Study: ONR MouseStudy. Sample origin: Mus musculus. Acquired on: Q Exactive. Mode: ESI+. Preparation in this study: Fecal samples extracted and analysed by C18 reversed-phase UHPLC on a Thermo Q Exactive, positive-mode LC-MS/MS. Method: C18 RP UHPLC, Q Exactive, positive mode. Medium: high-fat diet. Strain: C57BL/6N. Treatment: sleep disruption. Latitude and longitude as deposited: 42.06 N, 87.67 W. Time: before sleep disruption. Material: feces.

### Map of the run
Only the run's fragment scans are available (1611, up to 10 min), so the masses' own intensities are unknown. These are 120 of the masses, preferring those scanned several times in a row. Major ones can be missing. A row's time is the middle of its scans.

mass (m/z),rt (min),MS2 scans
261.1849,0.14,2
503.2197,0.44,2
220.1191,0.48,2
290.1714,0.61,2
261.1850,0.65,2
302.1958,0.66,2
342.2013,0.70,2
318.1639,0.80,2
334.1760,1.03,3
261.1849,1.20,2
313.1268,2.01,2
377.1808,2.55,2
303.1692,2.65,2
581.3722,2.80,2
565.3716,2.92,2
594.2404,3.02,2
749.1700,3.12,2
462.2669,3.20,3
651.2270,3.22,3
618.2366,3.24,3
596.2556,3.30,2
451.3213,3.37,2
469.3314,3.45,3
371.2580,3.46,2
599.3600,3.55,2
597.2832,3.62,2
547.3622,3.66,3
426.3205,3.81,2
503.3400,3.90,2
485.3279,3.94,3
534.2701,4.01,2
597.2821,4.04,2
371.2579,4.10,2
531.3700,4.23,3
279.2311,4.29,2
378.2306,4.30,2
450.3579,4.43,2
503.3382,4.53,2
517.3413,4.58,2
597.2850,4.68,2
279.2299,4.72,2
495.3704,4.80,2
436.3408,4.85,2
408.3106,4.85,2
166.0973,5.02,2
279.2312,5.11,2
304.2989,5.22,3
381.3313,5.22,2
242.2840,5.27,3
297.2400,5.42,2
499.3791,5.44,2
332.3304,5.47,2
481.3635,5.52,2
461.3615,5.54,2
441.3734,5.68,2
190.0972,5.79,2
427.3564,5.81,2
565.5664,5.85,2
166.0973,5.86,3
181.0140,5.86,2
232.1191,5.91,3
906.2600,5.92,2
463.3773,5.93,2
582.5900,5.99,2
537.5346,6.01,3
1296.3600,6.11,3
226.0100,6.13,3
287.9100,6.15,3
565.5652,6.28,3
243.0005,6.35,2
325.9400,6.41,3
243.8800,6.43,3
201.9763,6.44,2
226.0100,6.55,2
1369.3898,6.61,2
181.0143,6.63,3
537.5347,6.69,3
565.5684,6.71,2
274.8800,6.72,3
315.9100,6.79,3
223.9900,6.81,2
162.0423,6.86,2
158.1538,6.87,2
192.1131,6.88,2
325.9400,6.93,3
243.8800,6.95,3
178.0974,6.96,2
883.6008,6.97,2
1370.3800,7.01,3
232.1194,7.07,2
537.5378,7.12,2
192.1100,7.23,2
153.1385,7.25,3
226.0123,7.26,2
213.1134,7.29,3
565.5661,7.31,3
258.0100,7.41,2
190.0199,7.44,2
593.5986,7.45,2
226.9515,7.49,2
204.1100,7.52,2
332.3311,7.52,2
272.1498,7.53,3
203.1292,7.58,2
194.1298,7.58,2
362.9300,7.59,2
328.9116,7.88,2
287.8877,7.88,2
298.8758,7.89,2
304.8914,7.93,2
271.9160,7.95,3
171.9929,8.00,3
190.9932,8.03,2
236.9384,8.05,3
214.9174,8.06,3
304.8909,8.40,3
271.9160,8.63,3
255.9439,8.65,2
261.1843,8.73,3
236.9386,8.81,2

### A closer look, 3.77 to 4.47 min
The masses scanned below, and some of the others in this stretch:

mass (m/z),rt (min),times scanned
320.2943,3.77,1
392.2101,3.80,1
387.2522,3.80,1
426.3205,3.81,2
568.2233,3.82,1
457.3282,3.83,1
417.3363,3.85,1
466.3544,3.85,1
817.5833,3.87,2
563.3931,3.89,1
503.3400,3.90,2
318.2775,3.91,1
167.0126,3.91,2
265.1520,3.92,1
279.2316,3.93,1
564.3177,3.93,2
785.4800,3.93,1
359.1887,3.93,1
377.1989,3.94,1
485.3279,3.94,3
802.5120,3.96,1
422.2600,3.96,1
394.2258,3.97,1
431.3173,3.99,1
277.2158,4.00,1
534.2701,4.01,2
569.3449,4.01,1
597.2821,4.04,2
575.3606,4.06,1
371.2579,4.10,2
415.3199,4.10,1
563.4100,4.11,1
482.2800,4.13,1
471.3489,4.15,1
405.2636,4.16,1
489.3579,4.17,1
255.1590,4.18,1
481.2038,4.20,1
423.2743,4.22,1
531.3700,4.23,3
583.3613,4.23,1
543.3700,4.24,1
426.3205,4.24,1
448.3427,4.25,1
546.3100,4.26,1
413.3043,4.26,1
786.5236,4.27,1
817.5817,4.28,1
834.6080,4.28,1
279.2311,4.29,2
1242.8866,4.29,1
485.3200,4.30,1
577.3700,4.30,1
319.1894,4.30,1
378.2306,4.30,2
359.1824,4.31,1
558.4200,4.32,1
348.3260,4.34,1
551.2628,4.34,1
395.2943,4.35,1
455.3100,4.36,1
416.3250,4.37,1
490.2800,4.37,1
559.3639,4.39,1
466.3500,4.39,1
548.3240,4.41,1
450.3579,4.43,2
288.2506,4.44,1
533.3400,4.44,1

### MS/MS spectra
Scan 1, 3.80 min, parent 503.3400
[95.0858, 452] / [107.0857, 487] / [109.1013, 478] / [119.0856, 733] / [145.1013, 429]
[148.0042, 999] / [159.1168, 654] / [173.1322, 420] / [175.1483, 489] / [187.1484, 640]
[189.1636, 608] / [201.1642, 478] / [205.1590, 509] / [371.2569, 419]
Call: C30H47O6+; most likely C30H46O6 as [M+H]+. No structure assigned. This scan alone may not settle the call.

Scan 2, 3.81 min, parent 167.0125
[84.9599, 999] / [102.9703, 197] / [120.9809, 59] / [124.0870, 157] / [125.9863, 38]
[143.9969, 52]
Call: Reads as inorganic or metal-containing ion.

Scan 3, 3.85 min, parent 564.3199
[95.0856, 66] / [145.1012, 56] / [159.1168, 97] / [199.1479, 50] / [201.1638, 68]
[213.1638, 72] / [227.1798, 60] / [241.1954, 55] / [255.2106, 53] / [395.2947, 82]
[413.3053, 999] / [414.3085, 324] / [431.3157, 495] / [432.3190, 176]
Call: Assigned ions: 431.3157 C24H47O4S+, 413.3053 C24H45O3S+, 395.2947 C24H43O2S+, 159.1168 C12H15+. C27H50NO9S+; most likely C27H46O9S as [M+NH4]+. No structure assigned. Class: Steroids and steroid derivatives.

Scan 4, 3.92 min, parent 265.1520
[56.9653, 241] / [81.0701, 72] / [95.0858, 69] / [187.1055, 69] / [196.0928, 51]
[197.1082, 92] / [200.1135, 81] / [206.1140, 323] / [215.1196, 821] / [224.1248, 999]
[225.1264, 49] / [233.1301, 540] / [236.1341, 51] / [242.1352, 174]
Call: Best ion formula, uncertain: C14H21N2O3+. The call may need more than this one scan. Much of the strong signal is not assigned to this ion.

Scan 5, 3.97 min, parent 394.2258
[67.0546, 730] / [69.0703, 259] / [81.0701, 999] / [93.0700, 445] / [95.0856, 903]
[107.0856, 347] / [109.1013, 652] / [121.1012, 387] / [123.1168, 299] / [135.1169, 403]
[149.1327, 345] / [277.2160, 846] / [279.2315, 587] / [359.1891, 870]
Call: C18H36NO6S+; most likely C18H32O6S as [M+NH4]+. No structure assigned. Class: Fatty Acyls.

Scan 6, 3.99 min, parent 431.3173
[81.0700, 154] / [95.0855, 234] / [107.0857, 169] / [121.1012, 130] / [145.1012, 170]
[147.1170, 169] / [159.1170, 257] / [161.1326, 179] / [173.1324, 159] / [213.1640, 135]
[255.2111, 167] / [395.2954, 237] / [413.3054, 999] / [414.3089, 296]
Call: Fragment formulas: 413.3054 C27H41O3+, 395.2954 C27H39O2+, 161.1326 C12H17+, 159.1170 C12H15+, 145.1012 C11H13+, 95.0855 C7H11+. Ion formula C27H43O4+; adduct and structure open. Class: Steroids and steroid derivatives.

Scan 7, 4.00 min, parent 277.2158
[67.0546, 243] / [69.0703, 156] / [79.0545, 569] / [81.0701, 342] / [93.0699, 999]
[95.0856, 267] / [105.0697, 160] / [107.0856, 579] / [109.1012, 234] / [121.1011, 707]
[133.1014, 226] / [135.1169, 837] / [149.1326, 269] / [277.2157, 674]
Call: Ion formula C18H29O2+; adduct and structure open. Class: Fatty Acyls.

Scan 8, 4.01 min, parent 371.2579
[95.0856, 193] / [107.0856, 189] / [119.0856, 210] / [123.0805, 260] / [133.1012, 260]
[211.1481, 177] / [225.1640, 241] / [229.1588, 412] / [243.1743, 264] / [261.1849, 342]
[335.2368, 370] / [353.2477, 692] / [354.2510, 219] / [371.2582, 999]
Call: Ion formula C24H35O3+; adduct and structure open. Class: Steroids and steroid derivatives. May be an in-source fragment.

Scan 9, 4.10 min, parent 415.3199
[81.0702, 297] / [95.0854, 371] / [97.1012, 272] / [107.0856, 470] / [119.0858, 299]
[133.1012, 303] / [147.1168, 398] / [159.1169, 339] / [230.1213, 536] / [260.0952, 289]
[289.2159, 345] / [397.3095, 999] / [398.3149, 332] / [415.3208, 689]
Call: Ion formula C27H43O3+; adduct and structure open. Class: Steroids and steroid derivatives.

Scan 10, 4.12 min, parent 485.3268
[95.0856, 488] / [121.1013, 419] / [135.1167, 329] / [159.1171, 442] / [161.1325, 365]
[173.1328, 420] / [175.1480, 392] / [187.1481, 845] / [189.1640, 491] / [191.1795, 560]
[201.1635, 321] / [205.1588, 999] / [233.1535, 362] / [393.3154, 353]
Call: This mass peaks at the same time as that of scan 1, and the two masses fit one molecule, C30H46O6, as [M+H]+ there and [M+H-H2O]+ here. That would make the ion C30H45O5+.

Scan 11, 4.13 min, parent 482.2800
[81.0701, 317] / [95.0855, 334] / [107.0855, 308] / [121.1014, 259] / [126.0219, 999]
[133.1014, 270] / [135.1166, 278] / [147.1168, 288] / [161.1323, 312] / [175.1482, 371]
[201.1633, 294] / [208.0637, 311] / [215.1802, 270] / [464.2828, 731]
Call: Low-mass fragments fit 161.1323 C12H17+, 147.1168 C11H15+, 107.0855 C8H11+, 95.0855 C7H11+, 81.0701 C6H9+.

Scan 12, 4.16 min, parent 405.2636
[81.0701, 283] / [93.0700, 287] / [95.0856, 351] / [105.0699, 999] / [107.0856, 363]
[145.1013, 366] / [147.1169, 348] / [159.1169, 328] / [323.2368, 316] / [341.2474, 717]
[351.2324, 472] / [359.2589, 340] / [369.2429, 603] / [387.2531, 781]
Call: Fragment formulas: 387.2531 C24H35O4+, 369.2429 C24H33O3+, 351.2324 C24H31O2+, 341.2474 C23H33O2+, 145.1013 C11H13+, 105.0699 C8H9+. Ion formula C24H37O5+; adduct and structure open. Class: Steroids and steroid derivatives.

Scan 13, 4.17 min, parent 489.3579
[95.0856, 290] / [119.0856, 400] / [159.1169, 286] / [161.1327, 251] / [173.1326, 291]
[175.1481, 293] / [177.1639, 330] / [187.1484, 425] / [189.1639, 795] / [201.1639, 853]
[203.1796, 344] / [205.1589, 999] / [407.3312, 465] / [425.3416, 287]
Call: Fragment formulas: 205.1589 C14H21O+, 201.1639 C15H21+, 189.1639 C14H21+. Formula C30H48O5, ion [M+H]+. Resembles euscaphic acid (CC1CCC2(C(=O)O)CCC3(C)C(=CCC4C5(C)CC(O)C(O)C(C)(C)C5CCC43C)C2C1(C)O) but not peak for peak; possibly an isomer. The spectrum does not separate it from arjunic acid (CC1(C)CCC2(C(=O)O)CCC3(C)C(=CCC4C5(C)CC(O)C(O)C(C)(C)C5CCC43C)C2C1O). Class: Prenol lipids.

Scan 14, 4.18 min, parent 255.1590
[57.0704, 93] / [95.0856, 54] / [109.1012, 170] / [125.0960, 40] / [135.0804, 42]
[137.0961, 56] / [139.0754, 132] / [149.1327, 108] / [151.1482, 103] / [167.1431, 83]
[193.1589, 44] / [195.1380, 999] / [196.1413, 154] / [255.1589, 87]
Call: Ion formula C14H23O4+; adduct and structure open.

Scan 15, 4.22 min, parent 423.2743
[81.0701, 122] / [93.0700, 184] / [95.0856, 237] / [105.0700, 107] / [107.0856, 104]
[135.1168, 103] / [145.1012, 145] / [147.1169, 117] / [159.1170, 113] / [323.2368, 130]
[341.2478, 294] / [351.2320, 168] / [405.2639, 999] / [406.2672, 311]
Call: Peaks explained: 405.2639 C24H37O5+, 341.2478 C23H33O2+. C24H39O6+; most likely C24H38O6 as [M+H]+. No structure assigned.

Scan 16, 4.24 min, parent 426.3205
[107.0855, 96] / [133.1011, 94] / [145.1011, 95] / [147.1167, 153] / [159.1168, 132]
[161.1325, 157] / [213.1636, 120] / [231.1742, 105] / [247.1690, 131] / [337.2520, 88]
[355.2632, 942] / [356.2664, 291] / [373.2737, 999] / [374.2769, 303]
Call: Assigned product ions: 373.2737 C24H37O3+, 355.2632 C24H35O2+. [M+NH4]+ of C24H40O5: cholic acid, CC(CCC(=O)O)C1CCC2C3C(O)CC4CC(O)CCC4(C)C3CC(O)C12C, or an isomer much like it. Class: Steroids and steroid derivatives.
Candidates for C24H40O5 [M+NH4]+, with the chance of each:
cholic acid, CC(CCC(=O)O)C1CCC2C3C(O)CC4CC(O)CCC4(C)C3CC(O)C12C 45%
Muricholic acid, CC(CCC(=O)O)C1CCC2C3C(O)C(O)C4CC(O)CCC4(C)C3CCC12C 10%
CC(CCC(=O)O)C1C(O)CC2C3C(O)CC4CCCCC4(C)C3CC(O)C21C 7%
CC(CCC(=O)O)C1CC(O)C2C3CCC4CC(O)CCC4(C)C3C(O)CC12C 5%
1,3,12-Trihydroxycholan-24-oic acid, CC(CCC(=O)O)C1CCC2C3CCC4CC(O)CC(O)C4(C)C3CC(O)C12C 4%
not listed 29%

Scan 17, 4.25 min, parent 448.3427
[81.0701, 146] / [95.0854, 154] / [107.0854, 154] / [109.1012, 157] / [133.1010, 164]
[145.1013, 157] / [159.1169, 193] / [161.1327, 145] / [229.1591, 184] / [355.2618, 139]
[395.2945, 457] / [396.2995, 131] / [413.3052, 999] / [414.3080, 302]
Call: Mass differences fit H2O + NH3 to 413.3052. [M+NH4]+ of C27H42O4; a weak lead is CC(CCCC(C)C1CCC2C3C(O)CC4=CC(=O)CCC4(C)C3CCC12C)C(=O)O or something close to it. Class: Steroids and steroid derivatives.
Candidates for C27H42O4 [M+NH4]+, with the chance of each:
CC(CCCC(C)C1CCC2C3C(O)CC4=CC(=O)CCC4(C)C3CCC12C)C(=O)O 27%
not listed 73%

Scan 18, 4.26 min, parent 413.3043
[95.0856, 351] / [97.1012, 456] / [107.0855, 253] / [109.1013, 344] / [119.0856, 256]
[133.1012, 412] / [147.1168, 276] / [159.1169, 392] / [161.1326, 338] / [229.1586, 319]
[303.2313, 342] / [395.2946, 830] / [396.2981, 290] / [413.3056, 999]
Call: Elutes with scan 17, and together they fit one molecule, C27H42O4, as [M+NH4]+ there and [M+H-H2O]+ here. That would make the ion C27H41O3+.

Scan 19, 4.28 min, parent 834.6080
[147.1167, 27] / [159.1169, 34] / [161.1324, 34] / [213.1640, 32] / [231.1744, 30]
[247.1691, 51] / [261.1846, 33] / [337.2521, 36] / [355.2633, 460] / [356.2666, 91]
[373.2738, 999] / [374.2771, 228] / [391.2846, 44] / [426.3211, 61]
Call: Comes out with scan 16, and the two masses fit one molecule, C24H40O5, as [M+NH4]+ there and [2M+NH4]+ here. The ion is then C48H84NO10+.

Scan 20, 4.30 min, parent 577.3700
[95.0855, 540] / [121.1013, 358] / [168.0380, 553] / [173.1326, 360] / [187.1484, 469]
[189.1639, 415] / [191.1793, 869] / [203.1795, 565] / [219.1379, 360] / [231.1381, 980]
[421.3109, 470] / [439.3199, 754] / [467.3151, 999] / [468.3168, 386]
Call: C33H53O8+; most likely C33H52O8 as [M+H]+. No structure assigned. Class: Prenol lipids.

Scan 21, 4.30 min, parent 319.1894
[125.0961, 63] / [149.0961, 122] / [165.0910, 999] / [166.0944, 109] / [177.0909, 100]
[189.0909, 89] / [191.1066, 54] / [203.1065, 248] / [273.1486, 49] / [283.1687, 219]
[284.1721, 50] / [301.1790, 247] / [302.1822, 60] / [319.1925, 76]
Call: Ion formula C19H27O4+; adduct and structure open.

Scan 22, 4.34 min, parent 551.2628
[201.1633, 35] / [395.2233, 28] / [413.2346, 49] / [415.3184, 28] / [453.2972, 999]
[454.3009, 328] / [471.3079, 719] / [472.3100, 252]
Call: Fragment formulas: 471.3079 C27H44NaO5+, 453.2972 C27H42NaO4+. C27H44NaO8S+; most likely C27H44O8S as [M+Na]+. No structure assigned. Class: Steroids and steroid derivatives.

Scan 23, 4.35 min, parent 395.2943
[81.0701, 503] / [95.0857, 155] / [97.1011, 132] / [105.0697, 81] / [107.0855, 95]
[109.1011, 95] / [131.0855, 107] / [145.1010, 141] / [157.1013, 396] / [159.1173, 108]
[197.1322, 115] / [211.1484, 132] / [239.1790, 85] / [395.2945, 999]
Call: Ion formula C27H39O2+; adduct and structure open. Class: Steroids and steroid derivatives.

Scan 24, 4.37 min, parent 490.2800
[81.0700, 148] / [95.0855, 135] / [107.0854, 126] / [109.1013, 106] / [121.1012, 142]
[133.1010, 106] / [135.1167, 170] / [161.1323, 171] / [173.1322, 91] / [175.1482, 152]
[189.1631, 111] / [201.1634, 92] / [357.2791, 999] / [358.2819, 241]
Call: Assigned ions: 357.2791 C21H41O2S+, 175.1482 C13H19+, 161.1323 C12H17+, 135.1167 C10H15+. [M+NH4]+ of C24H40O7S; probably CC(CCC(=O)O)C1CCC2C3CCC4CC(OS(=O)(=O)O)CCC4(C)C3CC(O)C12C or a near isomer. Class: Steroids and steroid derivatives.
Candidates for C24H40O7S [M+NH4]+, with the chance of each:
CC(CCC(=O)O)C1CCC2C3CCC4CC(OS(=O)(=O)O)CCC4(C)C3CC(O)C12C 12%
Ursodeoxycholic acid 3-sulfate, CC(CCC(=O)O)C1CCC2C3C(O)CC4CC(OS(=O)(=O)O)CCC4(C)C3CCC12C 9%
deoxycholic acid 12-sulfate, CC(CCC(=O)O)C1CCC2C3CCC4CC(O)CCC4(C)C3CC(OS(=O)(=O)O)C12C 7%
Chenodeoxycholic acid sulfate, CC(CCC(=O)O)C1CCC2C3C(OS(=O)(=O)O)CC4CC(O)CCC4(C)C3CCC12C 5%
not listed 67%

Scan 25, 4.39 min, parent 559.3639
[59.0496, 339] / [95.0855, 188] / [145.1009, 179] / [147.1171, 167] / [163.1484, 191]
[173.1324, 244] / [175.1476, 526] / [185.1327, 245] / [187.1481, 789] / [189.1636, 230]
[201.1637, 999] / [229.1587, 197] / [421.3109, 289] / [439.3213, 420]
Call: Peaks explained: 439.3213 C29H43O3+, 201.1637 C15H21+, 187.1481 C14H19+, 175.1476 C13H19+. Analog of ilexgeninA (CC1CCC2(C(=O)O)CCC3(C)C(=CCC4C5(C)CCC(O)C(C)(C(=O)O)C5CCC43C)C2C1(C)O); mass difference +56.0262, +C3H4O. Formula C33H50O7, [M+H]+. The formula is firmer than the structure.

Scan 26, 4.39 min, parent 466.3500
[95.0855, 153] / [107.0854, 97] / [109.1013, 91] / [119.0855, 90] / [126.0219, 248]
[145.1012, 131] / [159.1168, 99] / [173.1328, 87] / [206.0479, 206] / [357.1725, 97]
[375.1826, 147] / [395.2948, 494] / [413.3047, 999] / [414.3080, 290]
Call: Assigned product ions: 413.3047 C27H41O3+, 395.2948 C27H39O2+, 159.1168 C12H15+, 145.1012 C11H13+, 107.0854 C8H11+, 95.0855 C7H11+. C27H48NO5+; most likely C27H44O5 as [M+NH4]+. No structure assigned. Class: Steroids and steroid derivatives.
Candidates for C27H44O5 [M+NH4]+, with the chance of each:
7beta,12alpha-Dihydroxy-3-oxo-5beta-cholestan-26-oic acid, CC(CCCC(C)C1CCC2C3C(O)CC4CC(=O)CCC4(C)C3CC(O)C12C)C(=O)O 15%
CC(CCC(O)C(C)C(=O)O)C1CCC2C3C(O)C=C4CC(O)CCC4(C)C3CCC12C 8%
C=CCC1C(O)C2C(CC(O)C3(C)C(C(C)CCC(=O)O)CCC23)C2(C)CCC(O)CC12 7%
not listed 70%

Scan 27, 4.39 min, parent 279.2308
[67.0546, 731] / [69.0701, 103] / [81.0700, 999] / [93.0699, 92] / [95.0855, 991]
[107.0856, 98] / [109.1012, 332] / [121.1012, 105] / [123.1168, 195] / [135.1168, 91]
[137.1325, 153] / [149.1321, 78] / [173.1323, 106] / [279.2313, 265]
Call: Assigned ions: 137.1325 C10H17+, 123.1168 C9H15+, 109.1012 C8H13+, 95.0855 C7H11+, 81.0700 C6H9+, 67.0546 C5H7+. Ion formula C18H31O2+; adduct and structure open. Class: Fatty Acyls.

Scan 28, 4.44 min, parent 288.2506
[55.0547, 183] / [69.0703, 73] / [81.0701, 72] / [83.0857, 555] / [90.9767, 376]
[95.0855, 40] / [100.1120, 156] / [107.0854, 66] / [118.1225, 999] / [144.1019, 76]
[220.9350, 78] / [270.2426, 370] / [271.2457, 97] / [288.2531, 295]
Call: C16H34NO3+; most likely C16H33NO3 as [M+H]+. No structure assigned. Class: Fatty Acyls.

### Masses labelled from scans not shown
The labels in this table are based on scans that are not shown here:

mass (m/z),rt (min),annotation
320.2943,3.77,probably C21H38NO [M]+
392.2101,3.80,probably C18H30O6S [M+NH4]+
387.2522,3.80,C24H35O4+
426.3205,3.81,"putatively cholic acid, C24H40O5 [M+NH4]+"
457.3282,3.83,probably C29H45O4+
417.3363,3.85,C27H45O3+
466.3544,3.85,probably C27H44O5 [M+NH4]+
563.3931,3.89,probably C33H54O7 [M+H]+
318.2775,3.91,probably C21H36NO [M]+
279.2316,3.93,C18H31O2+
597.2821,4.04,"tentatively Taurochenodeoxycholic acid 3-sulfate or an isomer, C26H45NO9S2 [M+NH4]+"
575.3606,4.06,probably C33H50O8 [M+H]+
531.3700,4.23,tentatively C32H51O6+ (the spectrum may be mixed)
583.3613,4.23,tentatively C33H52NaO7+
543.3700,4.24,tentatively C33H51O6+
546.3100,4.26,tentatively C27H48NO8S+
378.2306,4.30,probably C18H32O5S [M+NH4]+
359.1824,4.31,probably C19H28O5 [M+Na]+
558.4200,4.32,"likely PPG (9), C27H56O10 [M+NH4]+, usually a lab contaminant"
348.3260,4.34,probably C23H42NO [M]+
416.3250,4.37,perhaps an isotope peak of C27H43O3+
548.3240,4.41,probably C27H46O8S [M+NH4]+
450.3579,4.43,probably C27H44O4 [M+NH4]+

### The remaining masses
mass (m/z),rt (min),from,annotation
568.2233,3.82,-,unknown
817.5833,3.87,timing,probably [2M+H]+ of the molecule that gives 426.3205 (putatively cholic acid)
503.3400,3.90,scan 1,probably C30H46O6 [M+H]+
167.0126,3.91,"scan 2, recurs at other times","probably an inorganic or metal-containing ion (perhaps background, or a peak's tail)"
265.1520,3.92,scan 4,tentatively C14H21N2O3+ (the spectrum may be mixed)
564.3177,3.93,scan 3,probably C27H46O9S [M+NH4]+
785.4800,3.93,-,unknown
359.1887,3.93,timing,probably [M+H-H2O]+ of the molecule that gives 394.2258 (C18H32O6S)
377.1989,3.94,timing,probably [M+H]+ of the molecule that gives 394.2258 (C18H32O6S)
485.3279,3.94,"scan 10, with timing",probably [M+H-H2O]+ of the molecule that gives 503.3400 (C30H46O6)
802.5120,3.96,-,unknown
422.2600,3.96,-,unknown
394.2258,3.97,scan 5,probably C18H32O6S [M+NH4]+
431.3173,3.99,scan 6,C27H43O4+
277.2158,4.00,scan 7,C18H29O2+
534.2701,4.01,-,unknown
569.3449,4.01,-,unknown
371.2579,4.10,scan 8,C24H35O3+
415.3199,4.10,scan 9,C27H43O3+
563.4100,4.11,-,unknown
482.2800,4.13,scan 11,unknown
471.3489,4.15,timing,probably [M+H-H2O]+ of the molecule that gives 489.3579 (tentatively euscaphic acid or an isomer)
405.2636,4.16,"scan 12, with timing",probably [M+H-H2O]+ of the molecule that gives 423.2743 (C24H38O6)
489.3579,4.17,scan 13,"tentatively euscaphic acid or an isomer, C30H48O5 [M+H]+"
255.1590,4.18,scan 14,C14H23O4+
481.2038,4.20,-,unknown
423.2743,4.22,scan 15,probably C24H38O6 [M+H]+
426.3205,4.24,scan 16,"cholic acid or an isomer, C24H40O5 [M+NH4]+"
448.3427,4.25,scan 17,"tentatively CC(CCCC(C)C1CCC2C3C(O)CC4=CC(=O)CCC4(C)C3CCC12C)C(=O)O or an isomer, C27H42O4 [M+NH4]+"
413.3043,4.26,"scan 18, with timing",probably [M+H-H2O]+ of the molecule that gives 448.3427 (C27H42O4)
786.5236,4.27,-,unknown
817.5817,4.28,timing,probably [2M+H]+ of the molecule that gives 426.3205 (cholic acid or an isomer)
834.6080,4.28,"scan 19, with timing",probably [2M+NH4]+ of the molecule that gives 426.3205 (cholic acid or an isomer)
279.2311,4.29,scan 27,C18H31O2+
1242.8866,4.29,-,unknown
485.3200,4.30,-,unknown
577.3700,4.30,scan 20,probably C33H52O8 [M+H]+
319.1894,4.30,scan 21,C19H27O4+
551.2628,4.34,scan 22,probably C27H44O8S [M+Na]+
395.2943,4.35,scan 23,C27H39O2+
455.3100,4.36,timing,probably [M+Na]+ of the molecule that gives 450.3579 (C27H44O4)
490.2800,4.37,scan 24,"likely CC(CCC(=O)O)C1CCC2C3CCC4CC(OS(=O)(=O)O)CCC4(C)C3CC(O)C12C or an isomer, C24H40O7S [M+NH4]+"
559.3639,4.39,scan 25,probably C33H50O7 [M+H]+
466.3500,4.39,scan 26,probably C27H44O5 [M+NH4]+
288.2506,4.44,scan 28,probably C16H33NO3 [M+H]+
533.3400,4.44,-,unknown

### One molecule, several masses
- At 3.81 min, 2 masses probably come from one molecule, putatively cholic acid (C24H40O5): 426.3205 [M+NH4]+ and 817.5833 [2M+H]+.
- At 3.90 min, 2 masses probably come from one molecule, C30H46O6: 503.3400 [M+H]+ and 485.3279 [M+H-H2O]+.
- At 3.97 min, 3 masses probably come from one molecule, C18H32O6S: 394.2258 [M+NH4]+, 377.1989 [M+H]+ and 359.1887 [M+H-H2O]+.
- At 4.17 min, 2 masses probably come from one molecule, tentatively euscaphic acid or an isomer (C30H48O5): 489.3579 [M+H]+ and 471.3489 [M+H-H2O]+.
- At 4.22 min, 2 masses probably come from one molecule, C24H38O6: 423.2743 [M+H]+ and 405.2636 [M+H-H2O]+.
- At 4.24 min, 3 masses probably come from one molecule, cholic acid or an isomer (C24H40O5): 426.3205 [M+NH4]+, 817.5817 [2M+H]+ and 834.6080 [2M+NH4]+.
- At 4.25 min, 2 masses probably come from one molecule, tentatively CC(CCCC(C)C1CCC2C3C(O)CC4=CC(=O)CCC4(C)C3CCC12C)C(=O)O or an isomer (C27H42O4): 448.3427 [M+NH4]+ and 413.3043 [M+H-H2O]+.
- At 4.43 min, 2 masses probably come from one molecule, C27H44O4: 450.3579 [M+NH4]+ and 455.3100 [M+Na]+.